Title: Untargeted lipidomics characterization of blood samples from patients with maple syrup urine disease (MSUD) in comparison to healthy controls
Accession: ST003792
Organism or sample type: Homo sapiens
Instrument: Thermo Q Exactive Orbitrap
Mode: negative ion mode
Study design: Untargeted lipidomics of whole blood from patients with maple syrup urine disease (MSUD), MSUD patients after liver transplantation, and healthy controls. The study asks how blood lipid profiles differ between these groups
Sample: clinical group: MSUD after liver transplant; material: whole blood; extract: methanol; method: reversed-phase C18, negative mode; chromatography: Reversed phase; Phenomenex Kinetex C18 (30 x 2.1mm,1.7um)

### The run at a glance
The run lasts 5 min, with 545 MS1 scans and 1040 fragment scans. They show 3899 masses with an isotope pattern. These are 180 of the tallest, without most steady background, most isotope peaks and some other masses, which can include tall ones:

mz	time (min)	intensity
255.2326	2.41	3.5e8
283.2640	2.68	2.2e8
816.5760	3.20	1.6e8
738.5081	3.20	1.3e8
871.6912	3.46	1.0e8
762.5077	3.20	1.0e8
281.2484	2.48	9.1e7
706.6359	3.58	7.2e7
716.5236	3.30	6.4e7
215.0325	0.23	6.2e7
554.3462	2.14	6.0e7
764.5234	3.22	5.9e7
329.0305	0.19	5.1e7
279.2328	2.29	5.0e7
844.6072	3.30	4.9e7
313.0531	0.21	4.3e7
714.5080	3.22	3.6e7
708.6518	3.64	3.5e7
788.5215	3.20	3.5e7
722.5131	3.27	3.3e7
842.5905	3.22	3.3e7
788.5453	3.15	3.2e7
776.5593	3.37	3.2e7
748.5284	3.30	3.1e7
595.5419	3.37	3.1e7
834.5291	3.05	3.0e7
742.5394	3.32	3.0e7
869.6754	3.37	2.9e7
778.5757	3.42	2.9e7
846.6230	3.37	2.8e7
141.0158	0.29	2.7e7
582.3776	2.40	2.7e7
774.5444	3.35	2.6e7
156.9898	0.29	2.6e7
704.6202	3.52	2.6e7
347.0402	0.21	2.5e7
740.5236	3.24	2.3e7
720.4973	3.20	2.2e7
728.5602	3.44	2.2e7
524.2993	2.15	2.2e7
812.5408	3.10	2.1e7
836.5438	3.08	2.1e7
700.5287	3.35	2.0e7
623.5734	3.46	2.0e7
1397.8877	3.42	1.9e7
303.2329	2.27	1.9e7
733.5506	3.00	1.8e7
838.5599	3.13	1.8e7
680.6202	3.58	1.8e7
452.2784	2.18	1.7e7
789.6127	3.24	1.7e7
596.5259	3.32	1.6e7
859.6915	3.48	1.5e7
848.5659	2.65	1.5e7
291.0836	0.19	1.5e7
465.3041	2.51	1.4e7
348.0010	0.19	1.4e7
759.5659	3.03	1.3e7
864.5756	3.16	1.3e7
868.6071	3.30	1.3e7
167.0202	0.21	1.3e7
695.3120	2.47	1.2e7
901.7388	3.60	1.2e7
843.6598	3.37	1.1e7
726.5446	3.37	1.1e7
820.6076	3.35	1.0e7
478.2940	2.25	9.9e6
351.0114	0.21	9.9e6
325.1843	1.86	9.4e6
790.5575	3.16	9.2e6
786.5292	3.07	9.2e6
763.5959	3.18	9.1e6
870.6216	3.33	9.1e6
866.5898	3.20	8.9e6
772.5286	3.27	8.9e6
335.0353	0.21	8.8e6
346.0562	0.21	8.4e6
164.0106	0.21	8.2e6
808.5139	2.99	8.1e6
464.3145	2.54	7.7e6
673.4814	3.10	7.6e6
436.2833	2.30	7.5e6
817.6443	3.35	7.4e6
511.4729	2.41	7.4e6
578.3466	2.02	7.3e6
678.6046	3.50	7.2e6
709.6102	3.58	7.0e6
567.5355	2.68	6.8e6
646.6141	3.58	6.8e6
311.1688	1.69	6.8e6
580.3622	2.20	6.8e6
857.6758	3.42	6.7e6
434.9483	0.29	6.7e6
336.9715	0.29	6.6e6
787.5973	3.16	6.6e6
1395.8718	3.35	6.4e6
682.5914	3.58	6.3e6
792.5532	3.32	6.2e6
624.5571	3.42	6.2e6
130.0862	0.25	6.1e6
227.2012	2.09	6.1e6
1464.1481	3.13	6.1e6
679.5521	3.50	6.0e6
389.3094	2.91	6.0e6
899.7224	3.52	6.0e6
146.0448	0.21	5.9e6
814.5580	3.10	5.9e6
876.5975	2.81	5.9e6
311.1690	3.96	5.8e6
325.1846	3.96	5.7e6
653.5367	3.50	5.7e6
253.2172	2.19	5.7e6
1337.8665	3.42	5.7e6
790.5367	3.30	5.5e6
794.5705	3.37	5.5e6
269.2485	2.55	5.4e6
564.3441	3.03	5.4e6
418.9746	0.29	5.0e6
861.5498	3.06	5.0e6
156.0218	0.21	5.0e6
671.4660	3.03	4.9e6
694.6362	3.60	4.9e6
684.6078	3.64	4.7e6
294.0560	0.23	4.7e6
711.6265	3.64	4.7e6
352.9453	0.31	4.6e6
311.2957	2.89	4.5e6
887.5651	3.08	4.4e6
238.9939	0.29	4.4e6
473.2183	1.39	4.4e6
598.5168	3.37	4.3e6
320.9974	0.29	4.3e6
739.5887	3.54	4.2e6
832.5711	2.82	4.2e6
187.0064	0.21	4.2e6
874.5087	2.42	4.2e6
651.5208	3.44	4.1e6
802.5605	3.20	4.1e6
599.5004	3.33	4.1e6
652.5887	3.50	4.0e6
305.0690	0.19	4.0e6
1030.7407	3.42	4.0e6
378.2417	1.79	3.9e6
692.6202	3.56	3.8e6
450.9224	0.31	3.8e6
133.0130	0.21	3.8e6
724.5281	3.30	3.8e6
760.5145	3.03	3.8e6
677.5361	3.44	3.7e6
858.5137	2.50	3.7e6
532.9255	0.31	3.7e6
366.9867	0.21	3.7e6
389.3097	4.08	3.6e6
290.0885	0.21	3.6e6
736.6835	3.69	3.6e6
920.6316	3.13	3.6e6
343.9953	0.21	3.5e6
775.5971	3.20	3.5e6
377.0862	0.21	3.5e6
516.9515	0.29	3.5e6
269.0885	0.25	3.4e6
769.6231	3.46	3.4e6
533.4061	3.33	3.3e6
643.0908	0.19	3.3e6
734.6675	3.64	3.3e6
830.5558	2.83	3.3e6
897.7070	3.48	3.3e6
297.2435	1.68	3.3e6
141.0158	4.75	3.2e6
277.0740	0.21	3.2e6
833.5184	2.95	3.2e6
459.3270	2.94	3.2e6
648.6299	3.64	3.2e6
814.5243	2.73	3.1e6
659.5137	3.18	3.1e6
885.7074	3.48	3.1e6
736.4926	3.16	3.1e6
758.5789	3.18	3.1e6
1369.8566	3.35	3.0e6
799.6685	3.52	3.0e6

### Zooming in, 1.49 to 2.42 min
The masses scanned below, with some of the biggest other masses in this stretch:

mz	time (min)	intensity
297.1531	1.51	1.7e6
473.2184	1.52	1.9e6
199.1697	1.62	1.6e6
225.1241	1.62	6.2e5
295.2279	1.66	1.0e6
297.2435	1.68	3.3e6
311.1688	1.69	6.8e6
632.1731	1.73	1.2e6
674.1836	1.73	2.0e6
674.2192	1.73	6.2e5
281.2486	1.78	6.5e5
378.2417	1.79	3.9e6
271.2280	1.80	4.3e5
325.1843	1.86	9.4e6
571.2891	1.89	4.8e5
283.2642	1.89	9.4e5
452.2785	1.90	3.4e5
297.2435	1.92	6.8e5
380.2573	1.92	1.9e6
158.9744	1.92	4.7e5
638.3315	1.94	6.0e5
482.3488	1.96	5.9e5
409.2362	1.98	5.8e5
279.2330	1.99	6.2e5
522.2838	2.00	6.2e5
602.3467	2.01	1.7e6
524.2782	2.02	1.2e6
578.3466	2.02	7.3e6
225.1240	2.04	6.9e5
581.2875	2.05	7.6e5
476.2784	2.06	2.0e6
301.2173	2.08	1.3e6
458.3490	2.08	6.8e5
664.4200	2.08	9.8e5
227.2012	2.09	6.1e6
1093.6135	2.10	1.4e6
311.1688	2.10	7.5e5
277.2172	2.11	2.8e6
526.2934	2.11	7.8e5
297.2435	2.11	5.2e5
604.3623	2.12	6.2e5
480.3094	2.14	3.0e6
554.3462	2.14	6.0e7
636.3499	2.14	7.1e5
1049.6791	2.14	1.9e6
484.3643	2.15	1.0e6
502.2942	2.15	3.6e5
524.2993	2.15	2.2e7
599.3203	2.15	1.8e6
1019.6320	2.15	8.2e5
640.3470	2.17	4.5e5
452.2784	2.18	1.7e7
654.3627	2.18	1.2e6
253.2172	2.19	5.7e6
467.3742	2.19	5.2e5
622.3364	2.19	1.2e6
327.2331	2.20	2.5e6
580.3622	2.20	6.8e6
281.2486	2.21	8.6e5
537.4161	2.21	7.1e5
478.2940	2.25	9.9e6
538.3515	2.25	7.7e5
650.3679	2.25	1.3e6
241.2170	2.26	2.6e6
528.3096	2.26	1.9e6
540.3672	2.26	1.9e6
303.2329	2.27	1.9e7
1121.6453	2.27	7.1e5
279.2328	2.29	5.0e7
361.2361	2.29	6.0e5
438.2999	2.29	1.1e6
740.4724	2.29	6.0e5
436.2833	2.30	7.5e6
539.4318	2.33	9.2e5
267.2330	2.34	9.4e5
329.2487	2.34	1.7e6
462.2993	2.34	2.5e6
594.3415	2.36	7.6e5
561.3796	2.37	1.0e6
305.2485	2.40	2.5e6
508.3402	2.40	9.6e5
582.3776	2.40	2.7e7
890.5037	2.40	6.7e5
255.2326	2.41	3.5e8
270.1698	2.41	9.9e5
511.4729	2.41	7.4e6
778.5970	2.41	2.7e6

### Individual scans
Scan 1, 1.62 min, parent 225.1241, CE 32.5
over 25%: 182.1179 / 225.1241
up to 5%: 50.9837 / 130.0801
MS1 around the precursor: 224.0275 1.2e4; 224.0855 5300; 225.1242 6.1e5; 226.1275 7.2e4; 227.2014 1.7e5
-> Best ion formula, uncertain: C11H17N2O3-.
Candidates for C11H18N2O3 [M-H]-, with the chance of each: pentobarbital, CCCC(C)C1(CC)C(=O)NC(=O)NC1=O, p=0.27; something else, p=0.73
Peak formulas, by exact mass: 225.1241: C11H17N2O3- (precursor); 182.1179: C10H16NO2- loss of HNCO

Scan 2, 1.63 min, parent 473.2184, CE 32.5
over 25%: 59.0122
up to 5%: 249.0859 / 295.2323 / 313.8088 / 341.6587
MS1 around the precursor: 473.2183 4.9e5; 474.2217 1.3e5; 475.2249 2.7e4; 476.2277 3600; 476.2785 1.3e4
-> Best ion formula, uncertain: C26H33O8-. A better scan would help confirm this. Much of the strong signal is not assigned to this ion.

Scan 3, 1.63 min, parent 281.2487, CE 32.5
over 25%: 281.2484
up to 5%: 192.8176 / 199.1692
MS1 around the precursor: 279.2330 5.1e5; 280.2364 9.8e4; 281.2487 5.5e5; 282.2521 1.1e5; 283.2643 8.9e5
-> The ion is C18H33O2-. A better scan would help confirm this.
Peak formulas, by exact mass: 281.2484: C18H33O2- (precursor); 199.1692: C12H23O2- loss of C6H10

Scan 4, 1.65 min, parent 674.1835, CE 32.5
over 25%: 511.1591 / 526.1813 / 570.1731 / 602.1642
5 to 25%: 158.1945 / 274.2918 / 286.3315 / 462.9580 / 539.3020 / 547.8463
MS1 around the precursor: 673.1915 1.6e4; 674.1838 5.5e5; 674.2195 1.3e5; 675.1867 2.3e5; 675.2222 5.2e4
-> Formula candidates: C30H32N3O15-, score 0.32. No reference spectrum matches.

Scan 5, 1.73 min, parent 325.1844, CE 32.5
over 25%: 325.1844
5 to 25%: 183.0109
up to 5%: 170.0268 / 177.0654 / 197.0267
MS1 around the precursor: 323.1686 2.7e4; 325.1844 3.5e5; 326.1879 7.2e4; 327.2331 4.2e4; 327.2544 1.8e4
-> C18H29O3S-; most likely C18H30O3S as [M-H]-. No structure assigned. Class: Benzene and substituted derivatives. A better scan would help confirm this.
Candidates for C18H30O3S [M-H]-, with the chance of each: 4-dodecan-3-ylbenzenesulfonic acid, CCCCCCCCCC(CC)c1ccc(S(=O)(=O)O)cc1, p=0.16; 4-dodecan-6-ylbenzenesulfonic acid, CCCCCCC(CCCCC)c1ccc(S(=O)(=O)O)cc1, p=0.11; 4-dodecan-2-ylbenzenesulfonic acid, CCCCCCCCCCC(C)c1ccc(S(=O)(=O)O)cc1, p=0.06; Dodecylbenzenesulfonic acid, CCCCCCCCCCCCc1ccc(S(=O)(=O)O)cc1, p=0.05; something else, p=0.62
Peak formulas, by exact mass: 325.1844: C18H29O3S- (precursor); 197.0267: C9H9O3S-; 183.0109: C8H7O3S-

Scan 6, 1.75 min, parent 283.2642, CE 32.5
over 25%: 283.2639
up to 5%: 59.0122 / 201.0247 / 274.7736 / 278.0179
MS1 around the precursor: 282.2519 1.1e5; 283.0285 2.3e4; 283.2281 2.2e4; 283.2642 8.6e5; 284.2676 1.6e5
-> C18H35O2-; most likely C18H36O2 as [M-H]-. No structure assigned.

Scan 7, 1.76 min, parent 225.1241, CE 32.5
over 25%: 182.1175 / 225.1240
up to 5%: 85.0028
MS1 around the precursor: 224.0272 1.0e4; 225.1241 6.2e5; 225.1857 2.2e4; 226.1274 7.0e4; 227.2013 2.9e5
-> [M-H]- of C11H18N2O3; best candidate, uncertain: pentobarbital, CCCC(C)C1(CC)C(=O)NC(=O)NC1=O. A better scan would help confirm this.
Candidates for C11H18N2O3 [M-H]-, with the chance of each: pentobarbital, CCCC(C)C1(CC)C(=O)NC(=O)NC1=O, p=0.53; something else, p=0.47
Peak formulas, by exact mass: 225.1240: C11H17N2O3- (precursor); 182.1175: C10H16NO2- loss of HNCO

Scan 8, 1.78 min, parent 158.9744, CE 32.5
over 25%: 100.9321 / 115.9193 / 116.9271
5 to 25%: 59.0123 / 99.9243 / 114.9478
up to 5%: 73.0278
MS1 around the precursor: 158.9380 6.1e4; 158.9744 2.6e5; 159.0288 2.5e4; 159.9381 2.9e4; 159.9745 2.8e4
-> Reads as inorganic or metal-containing ion.

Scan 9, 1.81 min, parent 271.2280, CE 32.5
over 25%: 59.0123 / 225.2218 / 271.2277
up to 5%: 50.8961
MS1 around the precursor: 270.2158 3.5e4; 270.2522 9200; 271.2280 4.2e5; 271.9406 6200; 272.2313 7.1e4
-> The ion is C16H31O3-. Class: Fatty Acyls.
Peak formulas, by exact mass: 271.2277: C16H31O3- (precursor); 225.2218: C15H29O- loss of CH2O2

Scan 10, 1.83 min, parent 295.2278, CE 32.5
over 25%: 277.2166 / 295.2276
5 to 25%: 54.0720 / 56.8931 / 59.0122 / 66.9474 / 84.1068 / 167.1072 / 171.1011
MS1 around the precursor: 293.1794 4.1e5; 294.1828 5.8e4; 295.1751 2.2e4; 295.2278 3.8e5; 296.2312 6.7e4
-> A weak lead: FA 18:2;O, C18H32O3, [M-H]-.

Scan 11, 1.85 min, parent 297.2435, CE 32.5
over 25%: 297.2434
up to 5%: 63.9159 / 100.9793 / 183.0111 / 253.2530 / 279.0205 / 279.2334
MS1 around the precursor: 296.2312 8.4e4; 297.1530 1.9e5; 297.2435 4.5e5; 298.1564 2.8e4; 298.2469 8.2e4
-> C18H33O3-; most likely C18H34O3 as [M-H]-. No structure assigned.

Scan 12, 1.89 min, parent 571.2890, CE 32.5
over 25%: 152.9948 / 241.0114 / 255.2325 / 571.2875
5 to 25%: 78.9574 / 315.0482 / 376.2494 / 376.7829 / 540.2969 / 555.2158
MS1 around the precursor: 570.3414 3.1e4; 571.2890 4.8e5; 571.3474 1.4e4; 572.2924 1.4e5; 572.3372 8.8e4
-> LPI 16:0, C25H49O12P, [M-H]-; lysophosphatidylinositol by its class-specific fragments.
Peak formulas, by exact mass: 571.2875: C25H48O12P- (precursor); 315.0482: C9H16O10P-; 255.2325: C16H31O2-; 241.0114: C6H10O8P-; 152.9948: C3H6O5P-

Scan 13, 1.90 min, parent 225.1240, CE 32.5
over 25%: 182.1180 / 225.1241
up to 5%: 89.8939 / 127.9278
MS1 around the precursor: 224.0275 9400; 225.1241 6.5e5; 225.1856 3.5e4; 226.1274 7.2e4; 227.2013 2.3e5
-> C11H17N2O3-; most likely C11H18N2O3 as [M-H]-. No structure assigned. Class: Diazines. A better scan would help confirm this.
Candidates for C11H18N2O3 [M-H]-, with the chance of each: pentobarbital, CCCC(C)C1(CC)C(=O)NC(=O)NC1=O, p=0.24; Amobarbital, CCC1(CCC(C)C)C(=O)N=C(O)NC1=O, p=0.20; 5-ethyl-5-pentan-3-yl-1,3-diazinane-2,4,6-trione, CCC(CC)C1(CC)C(=O)NC(=O)NC1=O, p=0.04; 5-ethyl-5-(2-methylbutyl)-1,3-diazinane-2,4,6-trione, CCC(C)CC1(CC)C(=O)NC(=O)NC1=O, p=0.03; something else, p=0.49
Peak formulas, by exact mass: 225.1241: C11H17N2O3- (precursor); 182.1180: C10H16NO2- loss of HNCO

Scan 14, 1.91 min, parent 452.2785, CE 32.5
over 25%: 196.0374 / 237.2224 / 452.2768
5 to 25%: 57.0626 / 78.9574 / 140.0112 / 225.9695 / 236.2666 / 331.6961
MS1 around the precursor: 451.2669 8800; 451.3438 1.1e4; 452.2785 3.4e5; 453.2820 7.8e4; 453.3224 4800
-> Formula candidates: C21H43NO7P-, score 0.68. Top candidate: [M-H]- of C21H44NO7P. Under C21H43NO7P-: fragments: 237.2224 C16H29O-, 196.0374 C5H11NO5P-, 140.0112 C2H7NO4P-. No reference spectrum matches.

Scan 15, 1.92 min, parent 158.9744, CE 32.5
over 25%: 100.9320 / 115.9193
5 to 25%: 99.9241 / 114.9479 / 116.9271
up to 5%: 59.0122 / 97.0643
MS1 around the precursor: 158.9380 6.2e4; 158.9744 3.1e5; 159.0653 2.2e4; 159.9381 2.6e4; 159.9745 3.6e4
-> Reads as inorganic or metal-containing ion.

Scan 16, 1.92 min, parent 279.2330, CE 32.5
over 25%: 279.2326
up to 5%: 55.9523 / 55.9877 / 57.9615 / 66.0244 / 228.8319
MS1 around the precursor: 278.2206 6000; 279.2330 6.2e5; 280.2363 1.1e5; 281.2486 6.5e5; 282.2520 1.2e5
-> Best ion formula, uncertain: C18H31O2-.

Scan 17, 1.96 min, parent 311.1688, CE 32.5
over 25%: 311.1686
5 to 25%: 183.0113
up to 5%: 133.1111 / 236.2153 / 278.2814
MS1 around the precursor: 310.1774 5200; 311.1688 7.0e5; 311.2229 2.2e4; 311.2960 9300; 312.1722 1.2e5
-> Best ion formula, uncertain: C17H27O3S-.
Candidates for C17H28O3S [M-H]-, with the chance of each: C11-LAS, CCCCCCC(CCCC)c1ccc(S(=O)(=O)O)cc1, p=0.19; 4-undecan-3-ylbenzenesulfonic acid, CCCCCCCCC(CC)c1ccc(S(=O)(=O)O)cc1, p=0.04; something else, p=0.77
Peak formulas, by exact mass: 311.1686: C17H27O3S- (precursor); 183.0113: C8H7O3S-

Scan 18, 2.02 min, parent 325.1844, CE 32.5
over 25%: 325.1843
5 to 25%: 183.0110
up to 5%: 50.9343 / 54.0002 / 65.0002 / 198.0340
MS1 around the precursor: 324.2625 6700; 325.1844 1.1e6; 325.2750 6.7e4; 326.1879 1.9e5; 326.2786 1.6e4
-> Tentatively Dodecylbenzenesulfonic acid, CCCCCCCCCCCCc1ccc(S(=O)(=O)O)cc1 or a related isomer (C18H30O3S, [M-H]-). Class: Benzene and substituted derivatives. A better scan would help confirm this.
Peak formulas, by exact mass: 325.1843: C18H29O3S- (precursor); 183.0110: C8H7O3S-

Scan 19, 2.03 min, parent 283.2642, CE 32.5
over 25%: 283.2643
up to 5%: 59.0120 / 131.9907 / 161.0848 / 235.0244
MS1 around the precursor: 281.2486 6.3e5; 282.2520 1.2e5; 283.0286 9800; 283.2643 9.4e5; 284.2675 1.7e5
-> C18H35O2-; most likely C18H36O2 as [M-H]-. No structure assigned.

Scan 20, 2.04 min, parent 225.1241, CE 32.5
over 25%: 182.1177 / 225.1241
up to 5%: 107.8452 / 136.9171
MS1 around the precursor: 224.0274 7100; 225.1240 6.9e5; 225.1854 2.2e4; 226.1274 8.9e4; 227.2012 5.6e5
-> C11H17N2O3-; most likely C11H18N2O3 as [M-H]-. No structure assigned. Class: Diazines. A better scan would help confirm this.
Candidates for C11H18N2O3 [M-H]-, with the chance of each: pentobarbital, CCCC(C)C1(CC)C(=O)NC(=O)NC1=O, p=0.24; Amobarbital, CCC1(CCC(C)C)C(=O)N=C(O)NC1=O, p=0.20; 5-ethyl-5-pentan-3-yl-1,3-diazinane-2,4,6-trione, CCC(CC)C1(CC)C(=O)NC(=O)NC1=O, p=0.04; 5-ethyl-5-(2-methylbutyl)-1,3-diazinane-2,4,6-trione, CCC(C)CC1(CC)C(=O)NC(=O)NC1=O, p=0.03; something else, p=0.49
Peak formulas, by exact mass: 225.1241: C11H17N2O3- (precursor); 182.1177: C10H16NO2- loss of HNCO

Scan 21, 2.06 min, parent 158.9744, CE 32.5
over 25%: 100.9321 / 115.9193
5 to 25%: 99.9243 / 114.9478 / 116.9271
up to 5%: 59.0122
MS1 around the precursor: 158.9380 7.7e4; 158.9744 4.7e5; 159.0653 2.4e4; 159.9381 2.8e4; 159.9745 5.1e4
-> Reads as inorganic or metal-containing ion.

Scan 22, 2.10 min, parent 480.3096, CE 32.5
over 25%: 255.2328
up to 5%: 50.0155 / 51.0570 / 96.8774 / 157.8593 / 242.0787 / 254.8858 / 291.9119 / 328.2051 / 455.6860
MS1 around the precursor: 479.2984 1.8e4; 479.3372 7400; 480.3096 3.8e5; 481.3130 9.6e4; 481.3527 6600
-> C23H47NO7P-; most likely C23H48NO7P as [M-H]-. No structure assigned.
Candidates for C23H48NO7P [M-H]-, with the chance of each: CCCCCCCCCCCCCCCC(=O)OCC(O)COP(=O)(O)OCCN(C)C, p=0.38; CCCCCCCCCCCCCCCC(=O)OC(COCC)COP(=O)(O)OCCN, p=0.04; something else, p=0.58
Peak formulas, by exact mass: 255.2328: C16H31O2-; 242.0787: C7H17NO6P-

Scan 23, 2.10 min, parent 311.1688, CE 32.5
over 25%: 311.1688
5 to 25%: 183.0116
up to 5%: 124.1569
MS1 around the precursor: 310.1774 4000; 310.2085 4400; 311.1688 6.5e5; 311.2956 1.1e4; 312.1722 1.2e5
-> C17H27O3S-; most likely C17H28O3S as [M-H]-. No structure assigned. Class: Benzene and substituted derivatives. A better scan would help confirm this.
Candidates for C17H28O3S [M-H]-, with the chance of each: 4-undecan-3-ylbenzenesulfonic acid, CCCCCCCCC(CC)c1ccc(S(=O)(=O)O)cc1, p=0.12; 4-undecan-6-ylbenzenesulfonic acid, CCCCCC(CCCCC)c1ccc(S(=O)(=O)O)cc1, p=0.10; C11-LAS, CCCCCCC(CCCC)c1ccc(S(=O)(=O)O)cc1, p=0.06; 4-undecan-2-ylbenzenesulfonic acid, CCCCCCCCCC(C)c1ccc(S(=O)(=O)O)cc1, p=0.06; something else, p=0.66
Peak formulas, by exact mass: 311.1688: C17H27O3S- (precursor); 183.0116: C8H7O3S-

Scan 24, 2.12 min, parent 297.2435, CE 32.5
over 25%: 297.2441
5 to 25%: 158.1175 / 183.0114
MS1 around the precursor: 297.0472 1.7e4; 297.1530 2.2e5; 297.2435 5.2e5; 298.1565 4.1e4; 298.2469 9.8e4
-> The ion is C18H33O3-. A better scan would help confirm this.

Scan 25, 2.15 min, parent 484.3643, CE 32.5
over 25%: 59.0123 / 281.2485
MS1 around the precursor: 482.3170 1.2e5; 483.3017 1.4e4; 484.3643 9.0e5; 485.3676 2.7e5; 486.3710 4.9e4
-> The ion is C27H50NO6-.
Peak formulas, by exact mass: 281.2485: C18H33O2-

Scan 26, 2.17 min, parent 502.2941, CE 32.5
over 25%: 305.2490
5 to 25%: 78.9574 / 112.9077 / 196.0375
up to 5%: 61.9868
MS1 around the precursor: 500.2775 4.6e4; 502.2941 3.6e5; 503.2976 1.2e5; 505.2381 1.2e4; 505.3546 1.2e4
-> [M-H]- of LPE 20:3, C25H46NO7P (rule-based lipid annotation).
Peak formulas, by exact mass: 305.2490: C20H33O2-; 196.0375: C5H11NO5P-

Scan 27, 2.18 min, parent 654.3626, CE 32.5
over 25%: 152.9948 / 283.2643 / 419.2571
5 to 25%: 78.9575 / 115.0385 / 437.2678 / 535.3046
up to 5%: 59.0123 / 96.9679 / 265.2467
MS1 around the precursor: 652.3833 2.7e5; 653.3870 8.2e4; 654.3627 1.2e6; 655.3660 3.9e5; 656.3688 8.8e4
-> A weak lead: PS 23:0, C29H56NO10P, [M+HCOO]-.
Peak formulas, by exact mass: 535.3046: C26H48O9P-; 437.2678: C21H42O7P-; 419.2571: C21H40O6P-; 283.2643: C18H35O2-; 152.9948: C3H6O5P-

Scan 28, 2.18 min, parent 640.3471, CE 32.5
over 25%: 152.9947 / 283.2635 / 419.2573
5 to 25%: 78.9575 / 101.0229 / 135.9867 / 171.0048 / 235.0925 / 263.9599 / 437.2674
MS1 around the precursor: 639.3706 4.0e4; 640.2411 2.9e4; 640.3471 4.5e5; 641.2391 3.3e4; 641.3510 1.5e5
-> The ion is C29H55NO12P-. Another ion of the same compound would help confirm this.
Peak formulas, by exact mass: 437.2674: C21H42O7P-; 419.2573: C21H40O6P-; 283.2635: C18H35O2-; 152.9947: C3H6O5P-

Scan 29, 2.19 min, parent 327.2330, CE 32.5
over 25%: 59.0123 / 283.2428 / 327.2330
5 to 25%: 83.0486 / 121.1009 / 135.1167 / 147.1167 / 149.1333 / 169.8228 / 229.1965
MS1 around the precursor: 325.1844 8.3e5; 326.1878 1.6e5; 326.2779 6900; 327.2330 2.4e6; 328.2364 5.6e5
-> A weak lead: FA 22:6, C22H32O2, [M-H]-.

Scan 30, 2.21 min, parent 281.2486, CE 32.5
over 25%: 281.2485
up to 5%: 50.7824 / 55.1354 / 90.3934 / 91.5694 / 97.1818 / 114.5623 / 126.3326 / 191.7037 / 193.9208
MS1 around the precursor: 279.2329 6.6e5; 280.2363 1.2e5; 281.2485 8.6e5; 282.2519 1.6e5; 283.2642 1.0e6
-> The ion is C18H33O2-. May be an in-source fragment.

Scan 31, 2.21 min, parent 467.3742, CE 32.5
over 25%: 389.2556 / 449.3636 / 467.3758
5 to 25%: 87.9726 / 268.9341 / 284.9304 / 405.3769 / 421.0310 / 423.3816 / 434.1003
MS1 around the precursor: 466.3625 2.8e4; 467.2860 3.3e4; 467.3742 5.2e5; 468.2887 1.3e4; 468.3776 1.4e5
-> Best ion formula, uncertain: C28H51O5-.

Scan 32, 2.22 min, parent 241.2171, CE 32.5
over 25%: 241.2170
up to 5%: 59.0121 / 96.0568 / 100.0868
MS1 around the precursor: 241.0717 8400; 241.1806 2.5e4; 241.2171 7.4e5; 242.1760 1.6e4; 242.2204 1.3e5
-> The ion is C15H29O2-. May be an in-source fragment.

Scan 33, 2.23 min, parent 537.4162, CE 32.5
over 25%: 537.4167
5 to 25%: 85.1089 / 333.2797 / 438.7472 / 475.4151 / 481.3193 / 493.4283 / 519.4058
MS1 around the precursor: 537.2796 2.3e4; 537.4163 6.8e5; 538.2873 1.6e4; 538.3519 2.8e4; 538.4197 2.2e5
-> Best ion formula, uncertain: C32H57O6-.
Peak formulas, by exact mass: 537.4167: C32H57O6- (precursor); 519.4058: C32H55O5- loss of H2O; 475.4151: C31H55O3- loss of CH2O3; 333.2797: C22H37O2-

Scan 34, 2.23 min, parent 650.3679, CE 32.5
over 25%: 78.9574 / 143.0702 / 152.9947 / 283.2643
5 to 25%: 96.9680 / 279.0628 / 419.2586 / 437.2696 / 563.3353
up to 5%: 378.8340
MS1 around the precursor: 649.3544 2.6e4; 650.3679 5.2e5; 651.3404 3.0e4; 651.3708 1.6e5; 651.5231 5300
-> Best ion formula, uncertain: C31H57NO11P-. Another ion of the same compound would help confirm this.
Peak formulas, by exact mass: 563.3353: C28H52O9P- loss of C3H5NO2; 437.2696: C28H37O4-; 283.2643: C18H35O2-; 279.0628: C10H16O7P-; 152.9947: C3H6O5P-; 143.0702: C7H11O3-

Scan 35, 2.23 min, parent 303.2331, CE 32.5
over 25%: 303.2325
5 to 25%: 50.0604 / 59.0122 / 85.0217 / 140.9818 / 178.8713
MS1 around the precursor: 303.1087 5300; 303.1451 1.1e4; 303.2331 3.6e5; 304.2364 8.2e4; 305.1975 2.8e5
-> Best ion formula, uncertain: C20H31O2-.

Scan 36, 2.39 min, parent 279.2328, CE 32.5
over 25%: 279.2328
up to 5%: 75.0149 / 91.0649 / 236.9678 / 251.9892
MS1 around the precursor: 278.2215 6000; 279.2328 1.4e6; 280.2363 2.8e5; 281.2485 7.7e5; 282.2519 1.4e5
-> Best ion formula, uncertain: C18H31O2-.

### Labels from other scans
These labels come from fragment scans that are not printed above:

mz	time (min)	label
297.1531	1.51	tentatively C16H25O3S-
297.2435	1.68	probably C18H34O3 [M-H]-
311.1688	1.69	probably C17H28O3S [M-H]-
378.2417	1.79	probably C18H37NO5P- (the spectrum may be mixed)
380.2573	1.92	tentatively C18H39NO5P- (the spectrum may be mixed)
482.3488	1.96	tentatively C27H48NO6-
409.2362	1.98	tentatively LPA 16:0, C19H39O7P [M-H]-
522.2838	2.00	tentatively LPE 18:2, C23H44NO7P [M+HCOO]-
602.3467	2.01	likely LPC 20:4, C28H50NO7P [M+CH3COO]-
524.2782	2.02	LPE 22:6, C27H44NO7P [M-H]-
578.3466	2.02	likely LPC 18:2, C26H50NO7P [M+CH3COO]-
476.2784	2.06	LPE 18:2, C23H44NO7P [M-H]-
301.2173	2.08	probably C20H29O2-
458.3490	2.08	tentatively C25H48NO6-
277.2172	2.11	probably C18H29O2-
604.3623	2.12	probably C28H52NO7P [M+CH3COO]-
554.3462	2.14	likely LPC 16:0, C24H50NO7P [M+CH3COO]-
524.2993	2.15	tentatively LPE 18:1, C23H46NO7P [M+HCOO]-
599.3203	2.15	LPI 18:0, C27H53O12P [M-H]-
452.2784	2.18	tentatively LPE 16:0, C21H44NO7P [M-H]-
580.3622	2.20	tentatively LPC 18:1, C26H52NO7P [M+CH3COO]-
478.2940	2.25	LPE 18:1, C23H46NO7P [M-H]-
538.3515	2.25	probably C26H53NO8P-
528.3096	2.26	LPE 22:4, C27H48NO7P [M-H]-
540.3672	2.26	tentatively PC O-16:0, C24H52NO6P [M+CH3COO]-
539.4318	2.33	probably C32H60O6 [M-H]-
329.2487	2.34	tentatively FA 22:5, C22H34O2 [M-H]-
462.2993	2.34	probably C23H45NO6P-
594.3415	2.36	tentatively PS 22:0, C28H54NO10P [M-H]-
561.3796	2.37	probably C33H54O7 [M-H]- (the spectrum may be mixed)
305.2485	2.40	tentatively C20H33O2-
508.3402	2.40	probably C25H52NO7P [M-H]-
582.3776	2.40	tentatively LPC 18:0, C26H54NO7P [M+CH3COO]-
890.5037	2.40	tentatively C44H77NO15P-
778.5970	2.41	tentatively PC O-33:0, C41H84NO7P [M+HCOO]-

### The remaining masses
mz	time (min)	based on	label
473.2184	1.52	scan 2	tentatively C26H33O8- (the spectrum may be mixed)
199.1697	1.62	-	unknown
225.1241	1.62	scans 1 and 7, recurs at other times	tentatively pentobarbital, C11H18N2O3 [M-H]- (perhaps background, or a peak's tail)
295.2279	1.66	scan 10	tentatively FA 18:2;O, C18H32O3 [M-H]-
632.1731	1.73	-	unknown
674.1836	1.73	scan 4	unknown
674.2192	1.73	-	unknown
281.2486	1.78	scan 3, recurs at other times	probably C18H33O2- (perhaps background, or a peak's tail)
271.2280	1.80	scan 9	C16H31O3-
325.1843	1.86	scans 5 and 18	tentatively Dodecylbenzenesulfonic acid or an isomer, C18H30O3S [M-H]-, usually a lab contaminant
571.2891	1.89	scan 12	LPI 16:0, C25H49O12P [M-H]-
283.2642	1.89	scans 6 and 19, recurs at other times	probably C18H36O2 [M-H]- (perhaps background, or a peak's tail)
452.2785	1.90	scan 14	unknown
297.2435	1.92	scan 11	probably C18H34O3 [M-H]-
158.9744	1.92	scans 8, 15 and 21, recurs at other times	probably an inorganic or metal-containing ion (perhaps background, or a peak's tail)
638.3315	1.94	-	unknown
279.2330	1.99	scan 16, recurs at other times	tentatively C18H31O2- (perhaps background, or a peak's tail)
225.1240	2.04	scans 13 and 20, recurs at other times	probably C11H18N2O3 [M-H]- (perhaps background, or a peak's tail)
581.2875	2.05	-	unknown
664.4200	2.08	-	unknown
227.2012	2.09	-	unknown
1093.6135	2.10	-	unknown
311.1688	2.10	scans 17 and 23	probably C17H28O3S [M-H]-
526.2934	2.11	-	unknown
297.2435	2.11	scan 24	probably C18H33O3-
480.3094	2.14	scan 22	probably C23H48NO7P [M-H]-
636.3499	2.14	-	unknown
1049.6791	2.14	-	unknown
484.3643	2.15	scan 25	C27H50NO6-
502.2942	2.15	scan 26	LPE 20:3, C25H46NO7P [M-H]-
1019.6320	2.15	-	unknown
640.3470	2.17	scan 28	probably C29H55NO12P-
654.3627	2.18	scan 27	tentatively PS 23:0, C29H56NO10P [M+HCOO]-
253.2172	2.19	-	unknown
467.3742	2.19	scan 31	tentatively C28H51O5-
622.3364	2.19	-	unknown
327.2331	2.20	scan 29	tentatively FA 22:6, C22H32O2 [M-H]-
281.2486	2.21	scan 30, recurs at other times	probably C18H33O2- (perhaps background, or a peak's tail)
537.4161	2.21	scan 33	tentatively C32H57O6-
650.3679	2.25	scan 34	tentatively C31H57NO11P-
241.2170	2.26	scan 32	probably C15H29O2-
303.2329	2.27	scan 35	tentatively C20H31O2-
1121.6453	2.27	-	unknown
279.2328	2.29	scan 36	tentatively C18H31O2-
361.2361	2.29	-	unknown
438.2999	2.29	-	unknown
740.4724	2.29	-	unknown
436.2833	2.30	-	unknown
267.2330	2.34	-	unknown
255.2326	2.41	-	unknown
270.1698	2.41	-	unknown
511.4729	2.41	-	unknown